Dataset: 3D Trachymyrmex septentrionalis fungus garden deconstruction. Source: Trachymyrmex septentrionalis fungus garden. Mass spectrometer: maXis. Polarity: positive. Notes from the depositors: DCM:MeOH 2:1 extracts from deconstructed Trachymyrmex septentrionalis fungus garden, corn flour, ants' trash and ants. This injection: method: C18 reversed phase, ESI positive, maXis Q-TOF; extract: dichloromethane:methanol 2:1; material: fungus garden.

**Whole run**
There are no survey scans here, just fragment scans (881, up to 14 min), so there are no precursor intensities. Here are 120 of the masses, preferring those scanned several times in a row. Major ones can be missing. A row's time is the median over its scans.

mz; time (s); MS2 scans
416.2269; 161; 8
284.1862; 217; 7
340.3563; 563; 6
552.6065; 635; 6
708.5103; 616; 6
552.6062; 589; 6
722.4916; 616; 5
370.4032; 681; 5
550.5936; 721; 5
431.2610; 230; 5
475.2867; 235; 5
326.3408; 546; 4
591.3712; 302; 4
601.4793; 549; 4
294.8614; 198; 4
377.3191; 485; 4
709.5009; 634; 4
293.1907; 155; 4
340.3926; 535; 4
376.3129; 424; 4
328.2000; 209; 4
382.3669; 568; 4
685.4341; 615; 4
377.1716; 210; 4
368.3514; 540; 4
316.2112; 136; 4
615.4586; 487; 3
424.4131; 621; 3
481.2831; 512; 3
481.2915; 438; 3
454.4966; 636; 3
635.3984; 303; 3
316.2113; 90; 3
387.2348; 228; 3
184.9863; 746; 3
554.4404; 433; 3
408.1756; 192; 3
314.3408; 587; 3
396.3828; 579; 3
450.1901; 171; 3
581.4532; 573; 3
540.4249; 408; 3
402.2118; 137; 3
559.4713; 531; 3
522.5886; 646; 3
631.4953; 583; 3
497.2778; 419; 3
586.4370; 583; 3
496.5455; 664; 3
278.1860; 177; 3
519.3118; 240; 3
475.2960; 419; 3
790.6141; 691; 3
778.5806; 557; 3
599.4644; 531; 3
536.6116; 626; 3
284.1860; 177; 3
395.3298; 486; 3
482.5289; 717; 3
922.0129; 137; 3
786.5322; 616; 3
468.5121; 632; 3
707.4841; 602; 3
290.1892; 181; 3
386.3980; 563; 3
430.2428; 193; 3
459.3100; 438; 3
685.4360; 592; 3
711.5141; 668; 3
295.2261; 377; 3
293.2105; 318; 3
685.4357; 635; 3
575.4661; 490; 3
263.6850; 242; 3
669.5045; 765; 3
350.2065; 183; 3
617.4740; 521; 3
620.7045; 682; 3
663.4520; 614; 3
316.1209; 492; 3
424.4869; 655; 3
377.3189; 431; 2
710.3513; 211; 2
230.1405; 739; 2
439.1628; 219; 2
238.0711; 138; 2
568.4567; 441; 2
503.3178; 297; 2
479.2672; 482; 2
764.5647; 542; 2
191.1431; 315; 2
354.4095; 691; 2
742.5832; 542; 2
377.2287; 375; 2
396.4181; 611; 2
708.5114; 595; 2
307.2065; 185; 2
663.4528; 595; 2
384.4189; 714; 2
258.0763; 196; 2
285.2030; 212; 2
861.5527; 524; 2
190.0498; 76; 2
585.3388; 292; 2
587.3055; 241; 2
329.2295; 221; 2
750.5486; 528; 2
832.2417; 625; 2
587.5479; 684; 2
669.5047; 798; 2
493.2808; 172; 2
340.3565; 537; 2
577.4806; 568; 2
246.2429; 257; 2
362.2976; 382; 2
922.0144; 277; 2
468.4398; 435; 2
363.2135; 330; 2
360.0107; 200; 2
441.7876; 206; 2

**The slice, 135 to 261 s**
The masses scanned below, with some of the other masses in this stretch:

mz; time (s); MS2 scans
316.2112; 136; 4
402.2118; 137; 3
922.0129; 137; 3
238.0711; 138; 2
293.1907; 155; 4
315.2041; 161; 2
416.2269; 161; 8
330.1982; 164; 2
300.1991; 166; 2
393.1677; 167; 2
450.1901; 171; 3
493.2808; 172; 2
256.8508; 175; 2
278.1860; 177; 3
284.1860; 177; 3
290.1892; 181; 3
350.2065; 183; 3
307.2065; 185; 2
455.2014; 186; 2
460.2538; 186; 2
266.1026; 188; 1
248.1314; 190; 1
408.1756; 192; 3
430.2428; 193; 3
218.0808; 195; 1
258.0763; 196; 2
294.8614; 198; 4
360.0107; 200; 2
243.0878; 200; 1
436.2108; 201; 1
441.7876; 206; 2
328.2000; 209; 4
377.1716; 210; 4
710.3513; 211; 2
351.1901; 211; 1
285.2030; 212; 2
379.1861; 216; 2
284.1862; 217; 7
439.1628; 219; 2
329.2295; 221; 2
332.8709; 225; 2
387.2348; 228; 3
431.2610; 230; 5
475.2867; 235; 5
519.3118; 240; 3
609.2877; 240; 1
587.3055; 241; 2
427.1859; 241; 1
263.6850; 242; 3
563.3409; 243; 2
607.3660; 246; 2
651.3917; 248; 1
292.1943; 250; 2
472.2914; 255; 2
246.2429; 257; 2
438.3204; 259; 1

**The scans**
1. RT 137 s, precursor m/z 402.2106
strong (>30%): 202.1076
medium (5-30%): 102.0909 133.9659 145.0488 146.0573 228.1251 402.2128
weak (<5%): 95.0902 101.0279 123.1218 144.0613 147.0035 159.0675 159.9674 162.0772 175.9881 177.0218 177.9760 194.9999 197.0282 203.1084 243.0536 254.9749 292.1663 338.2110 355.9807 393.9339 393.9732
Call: Ion C19H32NO8+, likely [M+H]+ of C19H31NO8; structure open. (p = 0.93).
Possible structures for C19H31NO8 [M+H]+ (probability):
  CC1(C)CC(OC(=O)CCC(=O)O)CC(C)(C)N1CCOC(=O)CCC(=O)O (in silico) (0.22)
  other (0.78)
Fragment ions:
  402.2128 C19H32NO8+ (precursor)
  228.1251 C11H18NO4+
  202.1076 C9H16NO4+
  162.0772 C6H12NO4+
  102.0909 C5H12NO+

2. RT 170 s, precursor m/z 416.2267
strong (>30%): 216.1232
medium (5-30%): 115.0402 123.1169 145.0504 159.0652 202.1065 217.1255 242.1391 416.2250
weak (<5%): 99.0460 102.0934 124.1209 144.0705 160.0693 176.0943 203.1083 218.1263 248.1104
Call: Ion C20H34NO8+, likely [M+H]+ of C20H33NO8; structure open. (p = 0.98).
Possible structures for C20H33NO8 [M+H]+ (probability):
  COC(=O)CCC(=O)OCCN1C(C)(C)CC(OC(=O)CCC(=O)O)CC1(C)C (in silico) (0.17)
  other (0.83)
Fragment ions:
  416.2250 C20H34NO8+ (precursor)
  242.1391 C12H20NO4+
  216.1232 C10H18NO4+
  159.0652 C7H11O4+
  145.0504 C6H9O4+
  123.1169 C9H15+
  115.0402 C5H7O3+

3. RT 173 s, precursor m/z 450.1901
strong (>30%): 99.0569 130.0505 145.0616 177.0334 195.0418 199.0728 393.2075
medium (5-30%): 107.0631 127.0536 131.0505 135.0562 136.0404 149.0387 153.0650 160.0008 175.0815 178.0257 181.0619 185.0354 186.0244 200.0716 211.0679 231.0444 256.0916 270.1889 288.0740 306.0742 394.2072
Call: Ion C18H32N3O8S+, likely [M+H]+ of C18H31N3O8S; structure open. (p = 0.92). Class: Carboxylic acids and derivatives.
Fragment ions:
  270.1889 C15H28NOS+
  199.0728 C8H11N2O4+
  195.0418 C8H7N2O4+
  186.0244 C3H8NO8+
  181.0619 C8H9N2O3+
  178.0257 C7H4N3O3+
  145.0616 C5H9N2O3+
  136.0404 C7H6NO2+
  135.0562 C7H7N2O+
  131.0505 C9H7O+
  130.0505 C5H8NO3+
  127.0536 C10H7+
  107.0631 C3H11N2S+

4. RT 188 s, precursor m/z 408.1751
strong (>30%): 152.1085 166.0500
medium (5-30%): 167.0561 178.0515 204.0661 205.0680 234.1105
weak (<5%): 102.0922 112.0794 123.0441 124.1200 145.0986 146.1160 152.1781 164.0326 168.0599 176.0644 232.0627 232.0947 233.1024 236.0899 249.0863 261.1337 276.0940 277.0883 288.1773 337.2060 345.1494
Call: Ion formula probably C19H26N3O7+. (p = 0.60).
Fragment ions:
  249.0863 C12H13N2O4+
  232.0627 C12H10NO4+
  204.0661 C11H10NO3+
  178.0515 C9H8NO3+
  166.0500 C8H8NO3+
  152.1085 C9H14NO+

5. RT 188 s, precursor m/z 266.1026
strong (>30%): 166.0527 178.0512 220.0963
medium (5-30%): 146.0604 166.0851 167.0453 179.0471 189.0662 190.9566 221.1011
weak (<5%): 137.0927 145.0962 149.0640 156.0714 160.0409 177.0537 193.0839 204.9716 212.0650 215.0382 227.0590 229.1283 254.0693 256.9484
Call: Ion C13H16NO5+, likely [M+H]+ of C13H15NO5; structure open. A better scan would help confirm this. (p = 0.77).
Fragment ions:
  220.0963 C12H14NO3+ (CH2O2 lost)
  178.0512 C9H8NO3+ (C4H8O2 lost)
  160.0409 C9H6NO2+
  146.0604 C9H8NO+

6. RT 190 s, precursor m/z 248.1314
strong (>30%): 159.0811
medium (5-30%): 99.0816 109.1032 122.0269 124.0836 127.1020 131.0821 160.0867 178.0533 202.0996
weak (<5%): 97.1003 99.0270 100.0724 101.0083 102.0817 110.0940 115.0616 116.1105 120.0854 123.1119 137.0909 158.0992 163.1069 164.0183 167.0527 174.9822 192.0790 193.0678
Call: Ion formula probably C11H22NO3S+. A better scan would help confirm this. Much of the strong signal is not assigned to this ion.

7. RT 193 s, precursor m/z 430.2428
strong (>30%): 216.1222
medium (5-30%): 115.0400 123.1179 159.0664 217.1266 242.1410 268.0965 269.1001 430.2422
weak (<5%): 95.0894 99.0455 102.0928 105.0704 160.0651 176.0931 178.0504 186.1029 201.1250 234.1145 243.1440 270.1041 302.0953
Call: Ion formula probably C21H36NO8+. A better scan would help confirm this.

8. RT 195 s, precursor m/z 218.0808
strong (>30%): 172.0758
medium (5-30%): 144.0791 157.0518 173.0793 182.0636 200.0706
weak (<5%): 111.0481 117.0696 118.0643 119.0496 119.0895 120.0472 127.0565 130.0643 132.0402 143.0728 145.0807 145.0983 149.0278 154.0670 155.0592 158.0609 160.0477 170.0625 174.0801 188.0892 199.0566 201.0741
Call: Ion C12H12NO3+, likely [M+H]+ of C12H11NO3; structure open. (p = 0.92).
Fragment ions:
  200.0706 C12H10NO2+ (H2O lost)
  172.0758 C11H10NO+ (CH2O2 lost)

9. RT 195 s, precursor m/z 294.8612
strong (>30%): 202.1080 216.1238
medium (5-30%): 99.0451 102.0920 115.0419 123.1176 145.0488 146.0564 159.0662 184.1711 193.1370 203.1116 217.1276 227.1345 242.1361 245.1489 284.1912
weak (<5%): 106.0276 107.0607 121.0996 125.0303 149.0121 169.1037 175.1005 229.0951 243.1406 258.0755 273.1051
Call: Unknown.

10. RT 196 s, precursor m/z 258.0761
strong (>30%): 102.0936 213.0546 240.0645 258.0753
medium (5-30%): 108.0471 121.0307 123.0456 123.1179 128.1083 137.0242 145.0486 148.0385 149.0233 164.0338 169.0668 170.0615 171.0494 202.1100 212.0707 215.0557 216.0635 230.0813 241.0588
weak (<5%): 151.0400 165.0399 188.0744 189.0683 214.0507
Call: Ion formula probably C14H12NO4+. A better scan would help confirm this.

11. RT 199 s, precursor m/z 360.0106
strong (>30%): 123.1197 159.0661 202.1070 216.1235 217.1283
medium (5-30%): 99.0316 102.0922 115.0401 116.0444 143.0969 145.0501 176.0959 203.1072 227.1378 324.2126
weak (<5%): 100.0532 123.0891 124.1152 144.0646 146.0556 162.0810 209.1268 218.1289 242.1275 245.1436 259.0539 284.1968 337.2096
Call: Fragments with one fitting formula: 115.0401 C5H7O3+, 102.0922 C5H12NO+.

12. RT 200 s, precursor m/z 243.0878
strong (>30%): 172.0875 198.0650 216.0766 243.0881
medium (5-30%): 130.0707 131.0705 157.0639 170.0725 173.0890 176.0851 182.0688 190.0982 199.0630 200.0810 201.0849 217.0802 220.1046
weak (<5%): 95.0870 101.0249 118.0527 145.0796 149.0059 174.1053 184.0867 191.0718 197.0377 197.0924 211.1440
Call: [M+H]+ of C12H10N4O2, probably lumichrome, Cc1cc2nc3[nH]c(=O)[nH]c(=O)c3nc2cc1C. (p = 0.85).
Possible structures for C12H10N4O2 [M+H]+ (probability):
  lumichrome, Cc1cc2nc3[nH]c(=O)[nH]c(=O)c3nc2cc1C (0.85)
  other (0.15)
Fragment ions:
  243.0881 C12H11N4O2+ (precursor)
  216.0766 C11H10N3O2+ (HCN lost)
  199.0630 C10H7N4O+ (C2H4O lost)
  184.0867 C11H10N3+ (CHNO2 lost)
  172.0875 C10H10N3+ (C2HNO2 lost)
  170.0725 C10H8N3+ (C2H3NO2 lost)

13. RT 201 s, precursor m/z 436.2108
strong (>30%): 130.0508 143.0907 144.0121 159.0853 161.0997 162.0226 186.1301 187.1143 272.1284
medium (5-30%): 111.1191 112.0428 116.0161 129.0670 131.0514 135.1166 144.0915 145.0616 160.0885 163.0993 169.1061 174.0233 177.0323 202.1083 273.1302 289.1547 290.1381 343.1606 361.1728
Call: Ion C18H34N3O7S+, likely [M+H]+ of C18H33N3O7S; structure open. (p = 0.99). Class: Carboxylic acids and derivatives.
Fragment ions:
  343.1606 C17H27O5S+ (CH7N3O2 lost)
  290.1381 C16H20NO4+
  289.1547 C16H21N2O3+
  202.1083 C9H16NO4+
  174.0233 C6H8NO3S+
  169.1061 C10H17S+
  162.0226 C5H8NO3S+
  161.0997 C8H17OS+
  159.0853 C8H15OS+
  145.0616 C5H9N2O3+
  144.0121 C5H6NO2S+
  135.1166 C10H15+
  130.0508 C5H8NO3+
  129.0670 C5H9N2O2+
  116.0161 C4H6NOS+

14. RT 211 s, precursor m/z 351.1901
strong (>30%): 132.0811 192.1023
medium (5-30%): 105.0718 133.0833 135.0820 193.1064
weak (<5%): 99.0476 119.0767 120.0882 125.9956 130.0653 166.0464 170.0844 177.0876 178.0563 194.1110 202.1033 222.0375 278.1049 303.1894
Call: Ion C18H27N2O5+, likely [M+H]+ of C18H26N2O5; structure open. (p = 0.93).
Possible structures for C18H26N2O5 [M+H]+ (probability):
  CC(C)CC(NC(=O)C(Cc1ccccc1)NCCC(=O)O)C(=O)O (0.37)
  other (0.63)
Fragment ions:
  192.1023 C11H14NO2+
  135.0820 C9H11O+
  132.0811 C9H10N+

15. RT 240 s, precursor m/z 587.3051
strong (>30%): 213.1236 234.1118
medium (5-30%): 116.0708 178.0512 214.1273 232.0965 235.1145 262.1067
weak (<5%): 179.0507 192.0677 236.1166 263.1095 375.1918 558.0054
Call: The ion is C30H43N4O8+. This ion alone may not settle the call. (p = 0.91).
Fragment ions:
  213.1236 C10H17N2O3+
  178.0512 C9H8NO3+
  116.0708 C5H10NO2+

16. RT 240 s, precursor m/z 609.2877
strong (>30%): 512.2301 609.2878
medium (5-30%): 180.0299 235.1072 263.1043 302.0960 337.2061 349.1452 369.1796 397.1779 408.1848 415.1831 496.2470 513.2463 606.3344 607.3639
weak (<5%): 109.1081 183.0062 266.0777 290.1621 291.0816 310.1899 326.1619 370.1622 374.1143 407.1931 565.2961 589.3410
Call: Ion C30H42N4NaO8+, likely [M+Na]+ of C30H42N4O8; structure open. A better scan would help confirm this. (p = 0.89).
Fragment ions:
  609.2878 C30H42N4NaO8+ (precursor)
  349.1452 C22H21O4+
  337.2061 C22H27NO2+•
  310.1899 C17H25N3NaO+
  266.0777 C11H12N3O5+
  180.0299 C8H6NO4+

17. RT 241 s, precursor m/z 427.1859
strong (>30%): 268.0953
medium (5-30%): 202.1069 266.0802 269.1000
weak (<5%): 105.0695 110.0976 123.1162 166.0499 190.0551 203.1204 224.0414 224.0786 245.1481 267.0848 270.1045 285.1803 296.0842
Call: Ion formula probably C23H27N2O6+. (p = 0.68).
Fragment ions:
  268.0953 C13H16O6+•
  266.0802 C13H14O6+•
  202.1069 C9H16NO4+

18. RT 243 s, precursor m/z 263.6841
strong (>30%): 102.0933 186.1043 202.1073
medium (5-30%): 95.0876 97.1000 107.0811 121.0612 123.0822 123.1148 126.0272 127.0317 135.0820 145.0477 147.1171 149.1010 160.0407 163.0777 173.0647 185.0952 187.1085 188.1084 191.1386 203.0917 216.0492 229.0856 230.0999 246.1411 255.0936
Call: Unassigned.

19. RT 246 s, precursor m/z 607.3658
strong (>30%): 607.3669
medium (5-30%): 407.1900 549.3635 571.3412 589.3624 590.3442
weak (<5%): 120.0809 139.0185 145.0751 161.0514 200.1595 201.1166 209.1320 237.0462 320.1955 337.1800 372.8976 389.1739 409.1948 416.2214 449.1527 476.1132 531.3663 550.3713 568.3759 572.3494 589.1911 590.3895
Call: Mass differences fit NH3 to 590.3442. Fragments with one fitting formula: 120.0809 C8H10N+.

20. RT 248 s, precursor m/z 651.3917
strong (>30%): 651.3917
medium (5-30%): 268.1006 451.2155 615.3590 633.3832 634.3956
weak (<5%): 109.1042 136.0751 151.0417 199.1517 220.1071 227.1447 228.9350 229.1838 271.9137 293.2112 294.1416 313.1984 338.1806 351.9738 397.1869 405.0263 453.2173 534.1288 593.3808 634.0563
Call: Ion formula probably C36H59O8S+. (p = 0.58).
Fragment ions:
  651.3917 C36H59O8S+ (precursor)
  634.3956 C36H58O7S+•
  633.3832 C36H57O7S+ (H2O lost)
  451.2155 C24H35O6S+
  397.1869 C20H29O8+
  313.1984 C21H29S+
  293.2112 C18H29O3+
  227.1447 C16H19O+
  199.1517 C12H23S+

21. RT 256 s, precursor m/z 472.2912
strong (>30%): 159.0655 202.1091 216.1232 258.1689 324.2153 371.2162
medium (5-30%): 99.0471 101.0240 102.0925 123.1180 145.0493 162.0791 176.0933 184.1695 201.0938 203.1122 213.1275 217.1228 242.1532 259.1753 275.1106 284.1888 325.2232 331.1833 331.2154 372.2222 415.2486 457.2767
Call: Fragments with one fitting formula: 123.1180 C9H15+, 102.0925 C5H12NO+, 101.0240 C4H5O3+.

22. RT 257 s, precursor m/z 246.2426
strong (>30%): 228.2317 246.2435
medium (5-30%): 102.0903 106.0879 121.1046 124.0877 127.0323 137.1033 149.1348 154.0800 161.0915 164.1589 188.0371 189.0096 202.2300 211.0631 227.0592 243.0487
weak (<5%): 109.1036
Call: The ion is C14H32NO2+.

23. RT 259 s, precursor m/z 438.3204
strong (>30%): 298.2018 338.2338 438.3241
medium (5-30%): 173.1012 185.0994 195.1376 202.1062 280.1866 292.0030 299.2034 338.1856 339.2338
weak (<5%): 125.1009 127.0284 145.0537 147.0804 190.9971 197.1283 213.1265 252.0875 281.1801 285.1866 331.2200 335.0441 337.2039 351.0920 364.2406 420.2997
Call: Tentative formulas, best first: C25H44NO5+ 0.74. Under C25H44NO5+: fragment formulas: 339.2338 C23H31O2+, 338.2338 C19H32NO4+, 337.2039 C19H29O5+, 298.2018 C16H28NO4+, 195.1376 C12H19O2+, 147.0804 C10H11O+.

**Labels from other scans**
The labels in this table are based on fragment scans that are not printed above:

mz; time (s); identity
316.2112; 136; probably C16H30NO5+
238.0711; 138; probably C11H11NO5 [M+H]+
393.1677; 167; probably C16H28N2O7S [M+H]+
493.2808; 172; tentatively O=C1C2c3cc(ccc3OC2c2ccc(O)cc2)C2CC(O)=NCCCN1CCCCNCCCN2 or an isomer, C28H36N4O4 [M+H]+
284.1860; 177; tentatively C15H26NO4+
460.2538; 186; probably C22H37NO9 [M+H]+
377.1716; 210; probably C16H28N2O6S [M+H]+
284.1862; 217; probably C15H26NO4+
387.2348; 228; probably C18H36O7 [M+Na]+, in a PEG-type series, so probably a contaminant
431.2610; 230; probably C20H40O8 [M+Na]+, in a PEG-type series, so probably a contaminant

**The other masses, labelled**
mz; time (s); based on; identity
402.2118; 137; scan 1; probably C19H31NO8 [M+H]+
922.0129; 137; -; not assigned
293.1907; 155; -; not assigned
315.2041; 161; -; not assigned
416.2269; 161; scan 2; probably C20H33NO8 [M+H]+
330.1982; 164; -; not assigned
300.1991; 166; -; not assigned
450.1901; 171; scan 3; probably C18H31N3O8S [M+H]+
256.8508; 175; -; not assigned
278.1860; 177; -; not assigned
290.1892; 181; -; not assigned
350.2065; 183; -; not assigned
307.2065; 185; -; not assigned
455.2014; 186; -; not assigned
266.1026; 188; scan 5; probably C13H15NO5 [M+H]+
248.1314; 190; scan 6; tentatively C11H22NO3S+ (the spectrum may be mixed)
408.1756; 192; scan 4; tentatively C19H26N3O7+
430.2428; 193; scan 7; tentatively C21H36NO8+
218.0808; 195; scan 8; probably C12H11NO3 [M+H]+
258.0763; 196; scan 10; tentatively C14H12NO4+
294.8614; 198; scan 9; not assigned
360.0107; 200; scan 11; not assigned
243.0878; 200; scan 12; likely lumichrome, C12H10N4O2 [M+H]+
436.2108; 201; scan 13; probably C18H33N3O7S [M+H]+
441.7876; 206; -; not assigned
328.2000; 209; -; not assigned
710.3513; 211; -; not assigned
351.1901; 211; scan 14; probably C18H26N2O5 [M+H]+
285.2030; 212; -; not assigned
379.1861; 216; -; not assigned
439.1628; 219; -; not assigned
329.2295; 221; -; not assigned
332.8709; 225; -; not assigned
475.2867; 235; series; probably a PEG-type polymer or detergent, in a series with steps of C2H4O
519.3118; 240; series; probably a PEG-type polymer or detergent, in a series with steps of C2H4O
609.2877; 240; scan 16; probably C30H42N4O8 [M+Na]+
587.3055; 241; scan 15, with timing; probably [M+H]+ of the molecule that gives 609.2877 (C30H42N4O8)
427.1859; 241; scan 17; tentatively C23H27N2O6+
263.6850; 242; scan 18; not assigned
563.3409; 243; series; probably a PEG-type polymer or detergent, in a series with steps of C2H4O
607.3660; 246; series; probably a PEG-type polymer or detergent, in a series with steps of C2H4O
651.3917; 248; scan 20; tentatively C36H59O8S+, in a PEG-type series, so probably a contaminant
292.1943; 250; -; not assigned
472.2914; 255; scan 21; not assigned
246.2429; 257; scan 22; probably C14H32NO2+
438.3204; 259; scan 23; not assigned

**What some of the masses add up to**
- At 240 s, 2 masses probably come from one molecule, C30H42N4O8: 609.2877 [M+Na]+ and 587.3055 [M+H]+.